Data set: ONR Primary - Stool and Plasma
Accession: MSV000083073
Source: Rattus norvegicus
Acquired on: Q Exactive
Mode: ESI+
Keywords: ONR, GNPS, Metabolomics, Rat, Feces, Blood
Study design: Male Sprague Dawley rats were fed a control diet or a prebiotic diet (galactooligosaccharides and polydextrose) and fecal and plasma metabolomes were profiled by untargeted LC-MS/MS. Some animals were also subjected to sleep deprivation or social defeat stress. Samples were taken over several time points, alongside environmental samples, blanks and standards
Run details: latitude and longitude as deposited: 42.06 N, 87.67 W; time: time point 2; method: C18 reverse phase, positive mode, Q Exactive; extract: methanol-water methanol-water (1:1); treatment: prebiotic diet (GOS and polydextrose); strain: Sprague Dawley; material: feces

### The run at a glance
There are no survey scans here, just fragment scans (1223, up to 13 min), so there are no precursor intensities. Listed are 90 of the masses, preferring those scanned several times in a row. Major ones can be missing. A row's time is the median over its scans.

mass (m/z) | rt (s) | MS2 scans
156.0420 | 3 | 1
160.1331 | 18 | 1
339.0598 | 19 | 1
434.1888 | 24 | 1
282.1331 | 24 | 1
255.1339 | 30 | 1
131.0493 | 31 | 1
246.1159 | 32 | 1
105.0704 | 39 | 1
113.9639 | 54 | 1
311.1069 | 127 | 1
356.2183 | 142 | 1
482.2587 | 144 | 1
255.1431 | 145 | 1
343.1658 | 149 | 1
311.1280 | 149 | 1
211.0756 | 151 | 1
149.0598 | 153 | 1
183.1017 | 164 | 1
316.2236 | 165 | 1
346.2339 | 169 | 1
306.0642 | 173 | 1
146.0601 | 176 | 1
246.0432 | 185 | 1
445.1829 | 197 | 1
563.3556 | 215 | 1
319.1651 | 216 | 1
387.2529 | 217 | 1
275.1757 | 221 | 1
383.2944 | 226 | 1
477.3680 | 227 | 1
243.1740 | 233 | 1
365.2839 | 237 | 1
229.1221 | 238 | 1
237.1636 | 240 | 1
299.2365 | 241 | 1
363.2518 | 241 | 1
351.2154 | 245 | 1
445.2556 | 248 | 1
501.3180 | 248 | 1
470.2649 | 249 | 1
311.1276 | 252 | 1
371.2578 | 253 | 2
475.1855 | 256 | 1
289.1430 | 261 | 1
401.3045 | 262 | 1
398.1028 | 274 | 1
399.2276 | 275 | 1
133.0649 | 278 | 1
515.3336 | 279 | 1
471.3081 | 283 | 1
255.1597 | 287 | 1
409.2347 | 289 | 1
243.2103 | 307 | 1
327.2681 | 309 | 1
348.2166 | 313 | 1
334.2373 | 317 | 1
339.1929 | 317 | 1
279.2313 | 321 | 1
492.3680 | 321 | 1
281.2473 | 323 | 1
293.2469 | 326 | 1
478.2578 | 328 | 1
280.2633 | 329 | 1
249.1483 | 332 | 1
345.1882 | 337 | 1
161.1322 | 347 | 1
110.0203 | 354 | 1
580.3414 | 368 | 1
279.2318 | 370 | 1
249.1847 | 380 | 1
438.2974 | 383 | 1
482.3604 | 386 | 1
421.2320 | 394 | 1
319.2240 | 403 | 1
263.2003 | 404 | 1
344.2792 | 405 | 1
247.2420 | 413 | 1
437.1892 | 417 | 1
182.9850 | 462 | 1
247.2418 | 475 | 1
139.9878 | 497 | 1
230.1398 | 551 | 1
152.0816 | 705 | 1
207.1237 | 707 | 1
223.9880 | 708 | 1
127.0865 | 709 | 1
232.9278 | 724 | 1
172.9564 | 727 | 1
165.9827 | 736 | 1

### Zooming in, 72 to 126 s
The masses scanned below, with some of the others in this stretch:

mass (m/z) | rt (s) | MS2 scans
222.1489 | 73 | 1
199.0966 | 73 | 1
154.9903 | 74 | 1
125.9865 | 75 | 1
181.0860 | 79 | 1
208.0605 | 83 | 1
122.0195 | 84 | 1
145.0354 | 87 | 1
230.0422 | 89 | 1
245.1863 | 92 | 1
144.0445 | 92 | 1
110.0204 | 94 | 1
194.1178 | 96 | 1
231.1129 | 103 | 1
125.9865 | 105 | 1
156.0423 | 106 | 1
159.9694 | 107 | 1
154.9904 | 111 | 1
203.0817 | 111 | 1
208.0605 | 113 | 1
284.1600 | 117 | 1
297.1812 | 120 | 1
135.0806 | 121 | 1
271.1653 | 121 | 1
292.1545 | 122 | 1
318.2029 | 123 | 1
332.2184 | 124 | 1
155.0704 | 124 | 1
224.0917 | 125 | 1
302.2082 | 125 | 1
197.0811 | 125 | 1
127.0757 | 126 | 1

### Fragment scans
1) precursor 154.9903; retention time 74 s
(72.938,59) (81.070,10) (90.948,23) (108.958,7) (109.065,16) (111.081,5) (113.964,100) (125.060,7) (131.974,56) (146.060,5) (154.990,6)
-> Reads as inorganic or metal-containing ion. Confidence 0.80.

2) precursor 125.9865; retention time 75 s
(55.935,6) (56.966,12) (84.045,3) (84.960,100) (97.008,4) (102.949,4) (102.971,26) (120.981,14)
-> Likely calcium adduct ion: CaC3H4NO2+. Confidence 0.65.

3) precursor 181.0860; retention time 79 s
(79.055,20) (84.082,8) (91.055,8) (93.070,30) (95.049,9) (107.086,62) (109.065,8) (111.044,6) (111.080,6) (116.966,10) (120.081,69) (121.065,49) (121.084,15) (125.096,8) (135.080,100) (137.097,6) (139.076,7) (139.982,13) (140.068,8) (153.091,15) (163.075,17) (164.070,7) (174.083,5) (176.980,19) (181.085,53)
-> Neutral losses: H2O to 163.075, CH2O2 to 135.080, C2H4O2 to 121.065, C2H2O3 to 107.086. By mass alone: 137.097 C9H13O+, 135.080 C9H11O+, 125.096 C8H13O+, 121.065 C8H9O+, 120.081 C8H10N+, 111.080 C7H11O+, 111.044 C6H7O2+, 109.065 C7H9O+, 107.086 C8H11+, 95.049 C6H7O+, 93.070 C7H9+, 91.055 C7H7+, 79.055 C6H7+. Commonly read as 120.081 (phenylalanine immonium), though other structures fit.

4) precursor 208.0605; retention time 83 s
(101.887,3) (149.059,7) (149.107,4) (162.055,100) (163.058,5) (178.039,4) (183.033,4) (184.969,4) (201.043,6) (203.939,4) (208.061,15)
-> C10H10NO4+; most likely C10H9NO4 as [M+H]+. No structure assigned. Confidence 0.89.
Annotated peaks: 208.061 C10H10NO4+ (precursor); 162.055 C9H8NO2+; 149.059 C9H9O2+

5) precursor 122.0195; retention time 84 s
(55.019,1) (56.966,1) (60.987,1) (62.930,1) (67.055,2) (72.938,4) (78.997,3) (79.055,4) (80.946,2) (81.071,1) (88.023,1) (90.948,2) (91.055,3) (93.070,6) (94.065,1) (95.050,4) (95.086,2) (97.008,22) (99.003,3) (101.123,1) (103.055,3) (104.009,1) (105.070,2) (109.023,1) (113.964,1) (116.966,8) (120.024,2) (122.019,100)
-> Unassigned.

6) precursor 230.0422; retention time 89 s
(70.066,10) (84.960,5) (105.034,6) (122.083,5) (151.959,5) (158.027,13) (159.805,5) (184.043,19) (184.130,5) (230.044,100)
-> The ion is C10H9NNaO4+. This ion alone may not settle the call.

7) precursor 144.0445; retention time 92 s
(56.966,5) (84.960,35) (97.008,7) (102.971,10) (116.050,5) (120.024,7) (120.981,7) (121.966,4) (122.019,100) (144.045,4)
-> Best ion formula, uncertain: C9H6NO+. This scan alone may not settle the call. Much of the strong signal is not assigned to this ion.

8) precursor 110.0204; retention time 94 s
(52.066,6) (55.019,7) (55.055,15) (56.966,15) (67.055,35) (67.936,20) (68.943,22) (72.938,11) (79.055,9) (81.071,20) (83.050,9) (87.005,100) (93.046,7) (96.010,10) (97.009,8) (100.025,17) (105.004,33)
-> Reads as inorganic or metal-containing ion. This scan alone may not settle the call. Confidence 0.90.

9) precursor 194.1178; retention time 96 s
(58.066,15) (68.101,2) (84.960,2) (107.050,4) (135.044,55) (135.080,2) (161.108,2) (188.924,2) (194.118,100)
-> Tentatively (4-carboxyphenyl)methyl-trimethylazanium, C[N+](C)(C)Cc1ccc(C(=O)O)cc1 (C11H16NO2, [M]+). Confidence 0.57.
Annotated peaks: 194.118 C11H16NO2+ (precursor); 135.044 C8H7O2+; 107.050 C7H7O+; 58.066 C3H8N+
Chance of each structure for C11H16NO2 [M]+: (4-carboxyphenyl)methyl-trimethylazanium, C[N+](C)(C)Cc1ccc(C(=O)O)cc1 (57%); (3-carboxyphenyl)methyl-trimethylazanium, C[N+](C)(C)Cc1cccc(C(=O)O)c1 (6%); none of these (37%)

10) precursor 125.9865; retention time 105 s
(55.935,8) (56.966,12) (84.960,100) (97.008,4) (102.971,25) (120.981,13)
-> Likely calcium adduct ion: CaC3H4NO2+. Confidence 0.65.

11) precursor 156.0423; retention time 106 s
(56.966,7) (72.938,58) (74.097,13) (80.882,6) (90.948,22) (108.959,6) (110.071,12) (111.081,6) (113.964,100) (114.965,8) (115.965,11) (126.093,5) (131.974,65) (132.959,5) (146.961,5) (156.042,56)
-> No annotation.

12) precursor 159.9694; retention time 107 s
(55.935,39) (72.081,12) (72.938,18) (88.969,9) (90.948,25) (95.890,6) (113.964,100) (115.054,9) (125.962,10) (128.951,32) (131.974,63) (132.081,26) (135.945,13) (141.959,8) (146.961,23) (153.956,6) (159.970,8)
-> Reads as inorganic or metal-containing ion. Confidence 0.80.

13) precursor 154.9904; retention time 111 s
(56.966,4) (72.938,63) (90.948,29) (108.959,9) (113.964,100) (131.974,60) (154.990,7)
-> Reads as inorganic or metal-containing ion. Confidence 0.80.

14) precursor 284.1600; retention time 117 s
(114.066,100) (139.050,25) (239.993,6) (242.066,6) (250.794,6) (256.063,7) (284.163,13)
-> By mass alone: 139.050 C6H7N2O2+, 114.066 C4H8N3O+. Formula candidates: C13H22N3O4+, score 0.43.

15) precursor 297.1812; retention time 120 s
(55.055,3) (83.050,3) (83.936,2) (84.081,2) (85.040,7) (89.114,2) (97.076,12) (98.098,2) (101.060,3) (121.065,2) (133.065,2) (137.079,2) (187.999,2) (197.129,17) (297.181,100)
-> Best ion formula, uncertain: C15H25N2O4+. This scan alone may not settle the call. Confidence 0.78.
Annotated peaks: 297.181 C15H25N2O4+ (precursor); 197.129 C10H17N2O2+; 133.065 C9H9O+; 121.065 C8H9O+; 101.060 C5H9O2+; 98.098 C6H12N+; 97.076 C5H9N2+; 85.040 C3H5N2O+; 84.081 C5H10N+; 83.050 C5H7O+; 55.055 C4H7+

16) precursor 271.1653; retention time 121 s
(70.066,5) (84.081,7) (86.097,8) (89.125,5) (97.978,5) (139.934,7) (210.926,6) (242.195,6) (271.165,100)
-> Best ion formula, uncertain: C13H23N2O4+. This scan alone may not settle the call.

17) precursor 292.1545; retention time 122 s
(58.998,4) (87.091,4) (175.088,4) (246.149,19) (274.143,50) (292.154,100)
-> The ion is C16H22NO4+. This scan alone may not settle the call.

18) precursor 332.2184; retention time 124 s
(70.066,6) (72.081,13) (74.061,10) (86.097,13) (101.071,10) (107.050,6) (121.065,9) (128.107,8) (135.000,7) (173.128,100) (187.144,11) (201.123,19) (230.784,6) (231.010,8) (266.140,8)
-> C15H30N3O5+; most likely C15H29N3O5 as [M+H]+. No structure assigned. Confidence 0.96.
Annotated peaks: 187.144 C9H19N2O2+; 173.128 C8H17N2O2+; 128.107 C7H14NO+; 121.065 C8H9O+; 107.050 C7H7O+; 101.071 C4H9N2O+; 86.097 C5H12N+; 74.061 C3H8NO+; 72.081 C4H10N+; 70.066 C4H8N+
Chance of each structure for C15H29N3O5 [M+H]+: Thr-Val-Leu, CC(C)CC(NC(=O)C(NC(=O)C(N)C(C)O)C(C)C)C(=O)O (21%); Thr-Val-Ile, CCC(C)C(NC(=O)C(NC(=O)C(N)C(C)O)C(C)C)C(=O)O (9%); none of these (70%)

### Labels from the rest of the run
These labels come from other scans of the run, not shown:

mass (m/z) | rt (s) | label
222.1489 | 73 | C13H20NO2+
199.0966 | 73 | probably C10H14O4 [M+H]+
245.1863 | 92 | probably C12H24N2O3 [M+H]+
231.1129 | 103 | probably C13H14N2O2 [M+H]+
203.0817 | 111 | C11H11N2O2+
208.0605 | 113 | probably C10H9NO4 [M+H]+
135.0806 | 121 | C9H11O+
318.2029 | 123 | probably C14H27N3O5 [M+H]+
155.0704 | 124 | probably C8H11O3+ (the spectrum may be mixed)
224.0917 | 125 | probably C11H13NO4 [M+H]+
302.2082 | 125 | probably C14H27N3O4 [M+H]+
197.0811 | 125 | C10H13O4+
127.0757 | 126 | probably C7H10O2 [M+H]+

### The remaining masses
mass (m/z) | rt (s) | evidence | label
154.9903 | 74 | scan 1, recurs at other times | probably an inorganic or metal-containing ion (perhaps background, or a peak's tail)
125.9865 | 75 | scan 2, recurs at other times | probably a calcium adduct ion (perhaps background, or a peak's tail)
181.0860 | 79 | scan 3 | not assigned
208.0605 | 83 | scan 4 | probably C10H9NO4 [M+H]+
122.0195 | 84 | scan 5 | not assigned
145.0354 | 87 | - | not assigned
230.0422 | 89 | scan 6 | probably C10H9NNaO4+
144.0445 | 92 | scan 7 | tentatively C9H6NO+ (the spectrum may be mixed)
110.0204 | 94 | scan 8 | probably an inorganic or metal-containing ion
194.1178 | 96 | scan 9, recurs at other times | tentatively (4-carboxyphenyl)methyl-trimethylazanium, C11H16NO2 [M]+, usually a lab contaminant (perhaps background, or a peak's tail)
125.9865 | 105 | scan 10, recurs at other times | probably a calcium adduct ion (perhaps background, or a peak's tail)
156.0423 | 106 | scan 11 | not assigned
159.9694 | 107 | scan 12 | probably an inorganic or metal-containing ion
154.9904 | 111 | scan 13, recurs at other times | probably an inorganic or metal-containing ion (perhaps background, or a peak's tail)
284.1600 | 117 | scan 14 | not assigned
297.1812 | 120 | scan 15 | tentatively C15H25N2O4+
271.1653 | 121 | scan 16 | tentatively C13H23N2O4+
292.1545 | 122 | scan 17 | probably C16H22NO4+
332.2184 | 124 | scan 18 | probably C15H29N3O5 [M+H]+